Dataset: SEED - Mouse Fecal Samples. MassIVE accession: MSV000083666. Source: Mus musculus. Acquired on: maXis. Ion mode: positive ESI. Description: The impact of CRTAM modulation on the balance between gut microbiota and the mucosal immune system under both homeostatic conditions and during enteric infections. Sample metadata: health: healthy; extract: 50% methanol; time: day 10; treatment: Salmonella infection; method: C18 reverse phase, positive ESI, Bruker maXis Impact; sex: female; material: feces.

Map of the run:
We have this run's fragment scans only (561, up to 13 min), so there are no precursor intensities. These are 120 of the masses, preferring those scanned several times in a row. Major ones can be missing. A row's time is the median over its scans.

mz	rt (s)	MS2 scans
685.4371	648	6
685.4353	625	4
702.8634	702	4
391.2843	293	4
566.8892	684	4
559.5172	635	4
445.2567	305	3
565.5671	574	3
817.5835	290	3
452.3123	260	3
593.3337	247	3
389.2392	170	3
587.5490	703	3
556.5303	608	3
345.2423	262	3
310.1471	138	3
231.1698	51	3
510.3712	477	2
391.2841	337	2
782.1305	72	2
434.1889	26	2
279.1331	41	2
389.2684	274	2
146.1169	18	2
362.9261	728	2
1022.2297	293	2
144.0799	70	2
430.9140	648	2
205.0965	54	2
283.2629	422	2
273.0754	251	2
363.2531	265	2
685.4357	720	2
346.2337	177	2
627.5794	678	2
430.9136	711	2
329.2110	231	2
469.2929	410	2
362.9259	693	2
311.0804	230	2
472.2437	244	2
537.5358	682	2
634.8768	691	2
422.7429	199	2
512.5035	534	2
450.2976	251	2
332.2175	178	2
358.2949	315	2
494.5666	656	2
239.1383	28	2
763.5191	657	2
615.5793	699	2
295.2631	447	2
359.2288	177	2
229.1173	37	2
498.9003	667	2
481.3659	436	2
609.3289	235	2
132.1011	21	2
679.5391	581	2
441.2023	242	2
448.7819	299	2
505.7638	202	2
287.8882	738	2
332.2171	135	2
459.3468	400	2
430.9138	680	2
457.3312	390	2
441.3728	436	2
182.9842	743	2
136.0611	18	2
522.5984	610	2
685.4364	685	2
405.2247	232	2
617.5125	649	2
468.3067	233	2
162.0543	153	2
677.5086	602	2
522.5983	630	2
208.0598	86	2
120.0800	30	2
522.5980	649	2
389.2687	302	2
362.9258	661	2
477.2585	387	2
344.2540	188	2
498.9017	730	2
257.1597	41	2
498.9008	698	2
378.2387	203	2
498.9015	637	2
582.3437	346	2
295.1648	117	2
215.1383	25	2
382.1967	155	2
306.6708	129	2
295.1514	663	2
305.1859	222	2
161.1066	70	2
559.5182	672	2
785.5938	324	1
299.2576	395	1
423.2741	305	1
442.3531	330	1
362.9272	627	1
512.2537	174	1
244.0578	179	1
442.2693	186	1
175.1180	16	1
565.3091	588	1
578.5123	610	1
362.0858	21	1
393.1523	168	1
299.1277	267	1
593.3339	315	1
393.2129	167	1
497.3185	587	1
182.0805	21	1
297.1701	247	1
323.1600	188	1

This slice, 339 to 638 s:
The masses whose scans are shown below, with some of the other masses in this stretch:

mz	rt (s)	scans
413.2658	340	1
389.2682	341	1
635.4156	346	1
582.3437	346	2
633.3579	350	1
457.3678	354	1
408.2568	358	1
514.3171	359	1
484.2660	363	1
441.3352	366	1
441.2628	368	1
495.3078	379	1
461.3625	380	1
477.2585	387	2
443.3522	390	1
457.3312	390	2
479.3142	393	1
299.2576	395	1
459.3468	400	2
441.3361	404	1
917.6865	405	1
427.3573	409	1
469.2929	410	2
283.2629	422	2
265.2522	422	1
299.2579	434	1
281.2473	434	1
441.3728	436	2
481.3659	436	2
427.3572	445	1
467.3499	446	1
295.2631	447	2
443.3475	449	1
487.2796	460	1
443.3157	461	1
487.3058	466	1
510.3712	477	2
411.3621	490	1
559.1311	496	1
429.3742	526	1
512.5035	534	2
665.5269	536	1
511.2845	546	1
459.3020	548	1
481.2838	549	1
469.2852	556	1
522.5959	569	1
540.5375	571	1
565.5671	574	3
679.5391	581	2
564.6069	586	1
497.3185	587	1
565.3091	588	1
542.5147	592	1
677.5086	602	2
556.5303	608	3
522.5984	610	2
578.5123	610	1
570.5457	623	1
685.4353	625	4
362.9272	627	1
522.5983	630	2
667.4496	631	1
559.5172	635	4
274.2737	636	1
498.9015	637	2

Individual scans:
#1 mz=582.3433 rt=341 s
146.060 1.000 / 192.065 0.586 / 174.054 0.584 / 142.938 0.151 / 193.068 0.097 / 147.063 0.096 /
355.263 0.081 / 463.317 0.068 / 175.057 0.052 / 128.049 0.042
Ion C34H48NO7+, likely [M+H]+ of C34H47NO7; structure open. Confidence 0.94. Class: Steroids and steroid derivatives.
Fragment ions: m/z 463.317 C31H43O3+ | m/z 355.263 C24H35O2+ | m/z 192.065 C10H10NO3+ | m/z 174.054 C10H8NO2+ | m/z 146.060 C9H8NO+ | m/z 128.049 C9H6N+
Chance of each structure for C34H47NO7 [M+H]+: CC(CCC(=O)O)C1CCC2C3C(O)CC4CC(OC(=O)CC5C(=O)Nc6ccccc65)CCC4(C)C3CC(O)C12C (in silico) 17% | not listed 83%

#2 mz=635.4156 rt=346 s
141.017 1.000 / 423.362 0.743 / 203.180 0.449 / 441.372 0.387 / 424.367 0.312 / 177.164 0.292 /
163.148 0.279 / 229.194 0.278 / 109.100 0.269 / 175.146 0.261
Ion C36H59O9+, likely [M+H]+ of C36H58O9; structure open. Confidence 0.87.
Fragment ions: m/z 441.372 C30H49O2+ | m/z 423.362 C30H47O+ | m/z 229.194 C17H25+ | m/z 175.146 C13H19+ | m/z 163.148 C12H19+ | m/z 141.017 C6H5O4+ | m/z 109.100 C8H13+
Chance of each structure for C36H58O9 [M+H]+: soyasapogenol B 3-O-beta-glucuronide, CC1(C)CC(O)C2(C)CCC3(C)C(=CCC4C5(C)CCC(OC6OC(C(=O)O)C(O)C(O)C6O)C(C)(CO)C5CCC43C)C2C1 17% | not listed 83%

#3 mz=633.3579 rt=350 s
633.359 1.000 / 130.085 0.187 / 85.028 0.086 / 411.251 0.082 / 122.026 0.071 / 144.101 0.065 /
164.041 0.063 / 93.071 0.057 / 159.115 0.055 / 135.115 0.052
Small ions: 144.101 C7H14NO2+, 85.028 C4H5O2+. No confident formula. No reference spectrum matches.

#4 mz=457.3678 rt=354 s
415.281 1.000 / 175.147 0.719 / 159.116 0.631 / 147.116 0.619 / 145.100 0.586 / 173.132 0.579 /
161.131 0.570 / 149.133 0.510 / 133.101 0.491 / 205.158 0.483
Ion C30H49O3+, likely [M+H]+ of C30H48O3; structure open. Confidence 0.73. Class: Prenol lipids.
Fragment ions: m/z 205.158 C14H21O+ | m/z 175.147 C13H19+ | m/z 173.132 C13H17+ | m/z 161.131 C12H17+ | m/z 159.116 C12H15+ | m/z 149.133 C11H17+ | m/z 147.116 C11H15+ | m/z 145.100 C11H13+ | m/z 133.101 C10H13+

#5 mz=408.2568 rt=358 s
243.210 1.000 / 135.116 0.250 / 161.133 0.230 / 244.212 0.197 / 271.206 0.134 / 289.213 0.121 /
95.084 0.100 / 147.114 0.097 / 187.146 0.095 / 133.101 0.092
Small ions: 135.116 C10H15+, 133.101 C10H13+, 95.084 C7H11+. No confident formula. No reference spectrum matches.

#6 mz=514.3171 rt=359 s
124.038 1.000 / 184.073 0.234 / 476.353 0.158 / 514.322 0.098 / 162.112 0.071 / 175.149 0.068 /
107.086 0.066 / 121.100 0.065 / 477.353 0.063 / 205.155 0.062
Ion C30H44NO6+, likely [M+H]+ of C30H43NO6; structure open. This scan alone may not settle the call. Confidence 0.72.
Fragment ions: m/z 162.112 C7H16NO3+ | m/z 124.038 C6H6NO2+ | m/z 107.086 C8H11+
Chance of each structure for C30H43NO6 [M+H]+: CC(CCC(=O)O)C1CCC2C3C(O)CC4CC(OC(=O)c5ccncc5)CCC4(C)C3CC(O)C12C 29% | CC(CCC(=O)O)C1CCC2C3C(O)CC4CC(OC(=O)c5cccnc5)CCC4(C)C3CC(O)C12C (in silico) 5% | CC(CCC(=O)OC(=O)c1ccccn1)C1CCC2C3C(O)CC4CC(O)CCC4(C)C3CC(O)C12C 3% | not listed 63%

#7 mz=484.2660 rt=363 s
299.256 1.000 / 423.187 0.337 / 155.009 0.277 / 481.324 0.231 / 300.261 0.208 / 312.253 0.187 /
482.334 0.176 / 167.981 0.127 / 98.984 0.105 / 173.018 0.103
Likely the lipid LPS 15:0 (C21H42NO9P, [M+H]+). Confidence 0.71.
Fragment ions: m/z 312.253 C18H34NO3+ | m/z 299.256 C18H35O3+ | m/z 155.009 C3H8O5P+ | m/z 98.984 H4O4P+

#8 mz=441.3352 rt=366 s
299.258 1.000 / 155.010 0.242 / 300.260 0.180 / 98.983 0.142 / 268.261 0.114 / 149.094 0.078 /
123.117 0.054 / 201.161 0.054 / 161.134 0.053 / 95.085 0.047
The ion is C29H45O3+. This scan alone may not settle the call. Confidence 0.96.
Fragment ions: m/z 299.258 C18H35O3+ | m/z 123.117 C9H15+ | m/z 95.085 C7H11+
Chance of each structure for C29H44O3 [M+H]+: Akebonic Acid, C=C1CCC2(C(=O)O)CCC3(C)C(=CCC4C5(C)CCC(O)C(C)(C)C5CCC43C)C2C1 11% | not listed 89%

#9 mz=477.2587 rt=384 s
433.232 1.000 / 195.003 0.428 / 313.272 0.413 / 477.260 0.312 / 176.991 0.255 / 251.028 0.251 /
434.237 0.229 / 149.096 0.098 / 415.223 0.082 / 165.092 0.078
Small ions: 149.096 C10H13O+. No confident formula. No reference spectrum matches.

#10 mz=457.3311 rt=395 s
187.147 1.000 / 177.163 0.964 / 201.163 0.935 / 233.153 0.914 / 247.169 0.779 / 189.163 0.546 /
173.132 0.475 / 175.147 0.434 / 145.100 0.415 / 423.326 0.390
Ion C29H45O4+, likely [M+H]+ of C29H44O4; structure open. Confidence 0.81.
Fragment ions: m/z 247.169 C16H23O2+ | m/z 233.153 C15H21O2+ | m/z 201.163 C15H21+ | m/z 189.163 C14H21+ | m/z 187.147 C14H19+ | m/z 177.163 C13H21+ | m/z 175.147 C13H19+ | m/z 173.132 C13H17+ | m/z 145.100 C11H13+
Chance of each structure for C29H44O4 [M+H]+: 30-Norhederagenin, C=C1CCC2(C(=O)O)CCC3(C)C(=CCC4C5(C)CCC(O)C(C)(CO)C5CCC43C)C2C1 9% | CC1CCCC2(C(=O)O)CCC3(C)C(=CCC4C5(C)CC(O)C(=O)C(C)(C)C5CCC43C)C12 4% | not listed 87%

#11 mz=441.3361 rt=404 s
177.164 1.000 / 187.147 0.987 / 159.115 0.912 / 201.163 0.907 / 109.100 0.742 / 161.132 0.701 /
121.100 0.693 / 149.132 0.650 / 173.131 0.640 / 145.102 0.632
The ion is C29H45O3+. Confidence 1.00.
Fragment ions: m/z 201.163 C15H21+ | m/z 187.147 C14H19+ | m/z 177.164 C13H21+ | m/z 173.131 C13H17+ | m/z 161.132 C12H17+ | m/z 159.115 C12H15+ | m/z 149.132 C11H17+ | m/z 121.100 C9H13+ | m/z 109.100 C8H13+

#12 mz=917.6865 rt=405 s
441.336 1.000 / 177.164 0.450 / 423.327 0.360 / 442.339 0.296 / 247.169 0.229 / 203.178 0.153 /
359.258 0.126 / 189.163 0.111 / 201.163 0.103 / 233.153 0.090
The ion is C58H93O8+. Confidence 0.94.
Fragment ions: m/z 441.336 C29H45O3+ | m/z 359.258 C23H35O3+ | m/z 247.169 C16H23O2+ | m/z 233.153 C15H21O2+ | m/z 203.178 C15H23+ | m/z 201.163 C15H21+ | m/z 189.163 C14H21+ | m/z 177.164 C13H21+

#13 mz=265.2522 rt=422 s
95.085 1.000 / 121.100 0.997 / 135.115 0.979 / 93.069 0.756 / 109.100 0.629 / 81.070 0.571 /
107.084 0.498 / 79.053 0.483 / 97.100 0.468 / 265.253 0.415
The ion is C18H33O+. Confidence 1.00.
Fragment ions: m/z 265.253 C18H33O+ precursor | m/z 135.115 C10H15+ | m/z 121.100 C9H13+ | m/z 109.100 C8H13+ | m/z 107.084 C8H11+ | m/z 97.100 C7H13+ | m/z 95.085 C7H11+ | m/z 93.069 C7H9+ | m/z 81.070 C6H9+ | m/z 79.053 C6H7+

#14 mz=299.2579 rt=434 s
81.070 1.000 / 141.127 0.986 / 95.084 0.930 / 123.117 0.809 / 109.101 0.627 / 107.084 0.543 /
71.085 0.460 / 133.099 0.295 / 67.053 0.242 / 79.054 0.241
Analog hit: FA 18:2;O | [M+H]+ | delta +2.0157 | +H2. Formula C18H34O3, [M+H]+. The scaffold is a hypothesis.
Fragment ions: m/z 141.127 C9H17O+ | m/z 123.117 C9H15+ | m/z 109.101 C8H13+ | m/z 107.084 C8H11+ | m/z 95.084 C7H11+ | m/z 81.070 C6H9+ | m/z 79.054 C6H7+ | m/z 71.085 C5H11+ | m/z 67.053 C5H7+

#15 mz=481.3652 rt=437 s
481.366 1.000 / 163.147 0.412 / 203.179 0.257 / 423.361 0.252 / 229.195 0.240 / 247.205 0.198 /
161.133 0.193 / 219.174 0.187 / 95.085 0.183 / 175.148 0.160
Level 4: C32H49O3+.
Fragment ions: m/z 481.366 C32H49O3+ precursor | m/z 423.361 C30H47O+ | m/z 247.205 C17H27O+ | m/z 229.195 C17H25+ | m/z 219.174 C15H23O+ | m/z 203.179 C15H23+ | m/z 175.148 C13H19+ | m/z 163.147 C12H19+ | m/z 161.133 C12H17+ | m/z 95.085 C7H11+

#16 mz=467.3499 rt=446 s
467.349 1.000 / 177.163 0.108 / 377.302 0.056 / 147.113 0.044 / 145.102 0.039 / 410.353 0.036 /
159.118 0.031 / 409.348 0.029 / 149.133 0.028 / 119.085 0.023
Tentative composition C31H47O3+. This scan alone may not settle the call. Confidence 0.59.
Fragment ions: m/z 467.349 C31H47O3+ precursor | m/z 410.353 C29H46O+• | m/z 377.302 C24H41O3+ | m/z 177.163 C13H21+ | m/z 149.133 C11H17+ | m/z 119.085 C9H11+

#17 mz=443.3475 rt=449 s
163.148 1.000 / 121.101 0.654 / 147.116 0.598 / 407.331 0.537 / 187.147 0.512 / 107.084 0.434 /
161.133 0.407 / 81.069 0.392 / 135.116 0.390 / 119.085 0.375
Ion C27H48NaO3+, likely [M+Na]+ of C27H48O3; structure open. Confidence 0.80.
Fragment ions: m/z 187.147 C14H19+ | m/z 163.148 C12H19+ | m/z 147.116 C11H15+ | m/z 135.116 C10H15+ | m/z 121.101 C9H13+ | m/z 119.085 C9H11+ | m/z 81.069 C6H9+
Chance of each structure for C27H48O3 [M+Na]+: Cholestane-3,5,6-triol, CC(C)CCCC(C)C1CCC2C3CC(O)C4(O)CC(O)CCC4(C)C3CCC12C 16% | 5beta-cholestane-3alpha,7alpha,12alpha-triol, CC(C)CCCC(C)C1CCC2C3C(O)CC4CC(O)CCC4(C)C3CC(O)C12C 10% | CC(CO)CCCC(C)C1CCC2C3CC(O)C4CC(O)CCC4(C)C3CCC12C 6% | 5beta-Cholestane-3beta,7alpha,25-triol, CC(CCCC(C)(C)O)C1CCC2C3C(O)CC4CC(O)CCC4(C)C3CCC12C 5% | CC(C)CCCC(C)C1CCC2C3CCC4(OO)CC(O)CCC4(C)C3CCC12C 4% | not listed 59%

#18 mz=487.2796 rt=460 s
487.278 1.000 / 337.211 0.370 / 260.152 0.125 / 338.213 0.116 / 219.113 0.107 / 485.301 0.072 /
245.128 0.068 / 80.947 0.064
Formula candidates: C23H45NaO7P+, score 0.27. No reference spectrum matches.

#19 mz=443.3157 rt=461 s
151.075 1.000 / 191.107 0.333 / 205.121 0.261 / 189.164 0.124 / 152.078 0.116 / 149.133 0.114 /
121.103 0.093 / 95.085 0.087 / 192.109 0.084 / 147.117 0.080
Tentatively CC(=CCCC1(C)CCc2c(C)c(O)cc(C)c2O1)CCC=C(C)CCCC(C)C(=O)O or a related isomer (C28H42O4, [M+H]+). Confidence 0.51.
Fragment ions: m/z 205.121 C13H17O2+ | m/z 189.164 C14H21+ | m/z 151.075 C9H11O2+ | m/z 147.117 C11H15+ | m/z 95.085 C7H11+
Chance of each structure for C28H42O4 [M+H]+: CC(=CCCC1(C)CCc2c(C)c(O)cc(C)c2O1)CCC=C(C)CCCC(C)C(=O)O 8% | COc1cc(C)c2c(c1)CCC(C)(CCC=C(C)CCC=C(C)CCCC(C)C(=O)O)O2 8% | CC(=CCCC1(C)CCc2cc(O)c(C)c(C)c2O1)CCC=C(C)CCCC(C)C(=O)O (in silico) 7% | COC(=O)C(C)CCCC(C)=CCCC(C)=CCCC1(C)CCc2cc(O)cc(C)c2O1 4% | not listed 73%

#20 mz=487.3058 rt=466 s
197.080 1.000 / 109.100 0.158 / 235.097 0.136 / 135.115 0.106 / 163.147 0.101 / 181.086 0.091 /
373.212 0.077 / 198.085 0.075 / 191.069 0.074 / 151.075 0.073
Tentative composition C29H43O6+. Confidence 0.81.
Fragment ions: m/z 197.080 C10H13O4+ | m/z 191.069 C11H11O3+ | m/z 181.086 C10H13O3+ | m/z 163.147 C12H19+ | m/z 151.075 C9H11O2+ | m/z 109.100 C8H13+

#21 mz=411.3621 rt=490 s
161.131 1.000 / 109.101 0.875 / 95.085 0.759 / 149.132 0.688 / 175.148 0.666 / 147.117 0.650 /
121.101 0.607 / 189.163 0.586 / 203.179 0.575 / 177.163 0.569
The ion is C29H47O+. Confidence 1.00.
Fragment ions: m/z 203.179 C15H23+ | m/z 189.163 C14H21+ | m/z 177.163 C13H21+ | m/z 175.148 C13H19+ | m/z 161.131 C12H17+ | m/z 149.132 C11H17+ | m/z 147.117 C11H15+ | m/z 121.101 C9H13+ | m/z 109.101 C8H13+ | m/z 95.085 C7H11+

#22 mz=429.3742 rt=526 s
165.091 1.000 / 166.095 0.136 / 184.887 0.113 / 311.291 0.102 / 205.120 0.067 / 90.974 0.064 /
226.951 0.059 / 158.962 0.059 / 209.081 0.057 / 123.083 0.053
Small ions: 165.091 C10H13O2+. Formula candidates: C29H49O2+, score 0.15. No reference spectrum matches.

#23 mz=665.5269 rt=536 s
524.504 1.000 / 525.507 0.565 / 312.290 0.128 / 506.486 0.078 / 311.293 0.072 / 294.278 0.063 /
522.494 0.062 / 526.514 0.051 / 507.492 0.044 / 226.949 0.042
Ion C35H74N2O7P+, likely [M+H]+ of C35H73N2O7P; structure open. Confidence 0.98.
Fragment ions: m/z 311.293 C20H39O2+ | m/z 294.278 C19H36NO+

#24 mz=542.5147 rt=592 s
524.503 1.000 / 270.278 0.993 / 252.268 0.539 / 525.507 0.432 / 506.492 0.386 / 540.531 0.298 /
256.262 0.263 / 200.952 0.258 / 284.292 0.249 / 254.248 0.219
Ion C33H68NO4+, likely [M+H]+ of C33H67NO4; structure open. Confidence 0.96. Class: Sphingolipids.
Fragment ions: m/z 524.503 C33H66NO3+ | m/z 506.492 C33H64NO2+ | m/z 270.278 C17H36NO+ | m/z 256.262 C16H34NO+ | m/z 252.268 C17H34N+

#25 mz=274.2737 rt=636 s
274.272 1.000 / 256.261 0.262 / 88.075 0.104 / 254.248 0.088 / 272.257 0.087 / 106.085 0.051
Ion C16H36NO2+, likely [M+H]+ of C16H35NO2; structure open. Confidence 0.97.
Fragment ions: m/z 274.272 C16H36NO2+ precursor | m/z 256.261 C16H34NO+ | m/z 88.075 C4H10NO+
Chance of each structure: Lauryldiethanolamine, CCCCCCCCCCCCN(CCO)CCO as [M+H]+ 44% | Palmitic acid, CCCCCCCCCCCCCCCC(=O)O as [M+NH4]+ 3% | not listed 53%

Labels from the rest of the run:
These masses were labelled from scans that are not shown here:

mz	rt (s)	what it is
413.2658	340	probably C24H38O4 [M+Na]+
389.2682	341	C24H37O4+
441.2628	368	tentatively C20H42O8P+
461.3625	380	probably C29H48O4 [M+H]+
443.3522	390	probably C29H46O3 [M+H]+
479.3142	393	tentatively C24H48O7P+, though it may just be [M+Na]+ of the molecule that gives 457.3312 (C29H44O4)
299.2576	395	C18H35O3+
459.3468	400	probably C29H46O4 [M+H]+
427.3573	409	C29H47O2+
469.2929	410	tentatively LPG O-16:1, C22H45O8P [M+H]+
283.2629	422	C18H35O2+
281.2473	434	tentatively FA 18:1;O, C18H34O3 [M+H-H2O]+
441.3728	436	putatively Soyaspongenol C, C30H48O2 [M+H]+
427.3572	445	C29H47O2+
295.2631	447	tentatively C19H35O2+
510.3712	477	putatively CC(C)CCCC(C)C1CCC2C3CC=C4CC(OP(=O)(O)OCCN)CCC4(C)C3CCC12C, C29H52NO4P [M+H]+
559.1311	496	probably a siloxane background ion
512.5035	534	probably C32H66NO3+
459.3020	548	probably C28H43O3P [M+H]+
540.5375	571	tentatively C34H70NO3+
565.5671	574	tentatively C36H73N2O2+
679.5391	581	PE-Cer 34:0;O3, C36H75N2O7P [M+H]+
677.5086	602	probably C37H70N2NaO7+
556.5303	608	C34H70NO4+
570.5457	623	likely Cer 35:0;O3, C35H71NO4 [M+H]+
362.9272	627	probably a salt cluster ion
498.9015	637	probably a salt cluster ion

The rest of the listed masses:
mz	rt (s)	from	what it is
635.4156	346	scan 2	probably C36H58O9 [M+H]+
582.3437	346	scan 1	probably C34H47NO7 [M+H]+
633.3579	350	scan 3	unassigned
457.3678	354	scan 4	probably C30H48O3 [M+H]+
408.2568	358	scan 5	unassigned
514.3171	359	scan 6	probably C30H43NO6 [M+H]+
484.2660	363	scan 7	likely LPS 15:0, C21H42NO9P [M+H]+
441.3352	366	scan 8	probably C29H45O3+
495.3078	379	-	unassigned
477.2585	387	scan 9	unassigned
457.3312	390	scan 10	probably C29H44O4 [M+H]+
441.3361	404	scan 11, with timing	probably [M+H-H2O]+ of the molecule that gives 459.3468 (C29H46O4)
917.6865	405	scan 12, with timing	probably [2M+H]+ of the molecule that gives 459.3468 (C29H46O4)
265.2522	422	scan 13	C18H33O+
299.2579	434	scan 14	probably C18H34O3 [M+H]+
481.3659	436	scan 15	C32H49O3+
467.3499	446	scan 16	tentatively C31H47O3+
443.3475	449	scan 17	probably C27H48O3 [M+Na]+
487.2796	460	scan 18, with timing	probably [M+2Na-H]+ of the molecule that gives 443.3157 (C28H42O4)
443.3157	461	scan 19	tentatively CC(=CCCC1(C)CCc2c(C)c(O)cc(C)c2O1)CCC=C(C)CCCC(C)C(=O)O or an isomer, C28H42O4 [M+H]+
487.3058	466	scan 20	tentatively C29H43O6+
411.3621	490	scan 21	C29H47O+
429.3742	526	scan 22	unassigned
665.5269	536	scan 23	probably C35H73N2O7P [M+H]+
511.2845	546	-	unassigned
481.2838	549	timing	probably [M+Na]+ of the molecule that gives 459.3020 (C28H43O3P)
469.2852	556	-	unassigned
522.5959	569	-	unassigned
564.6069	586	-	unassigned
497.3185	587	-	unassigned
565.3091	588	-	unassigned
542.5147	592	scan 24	probably C33H67NO4 [M+H]+
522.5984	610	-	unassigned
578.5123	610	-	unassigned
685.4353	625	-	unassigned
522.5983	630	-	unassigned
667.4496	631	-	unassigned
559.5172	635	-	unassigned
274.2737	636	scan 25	probably C16H35NO2 [M+H]+

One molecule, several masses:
- At 400 s, 3 masses probably come from one molecule, C29H46O4: 459.3468 [M+H]+, 441.3361 [M+H-H2O]+ and 917.6865 [2M+H]+.
- At 461 s, 2 masses probably come from one molecule, tentatively CC(=CCCC1(C)CCc2c(C)c(O)cc(C)c2O1)CCC=C(C)CCCC(C)C(=O)O or an isomer (C28H42O4): 443.3157 [M+H]+ and 487.2796 [M+2Na-H]+.
- At 548 s, 2 masses probably come from one molecule, C28H43O3P: 459.3020 [M+H]+ and 481.2838 [M+Na]+.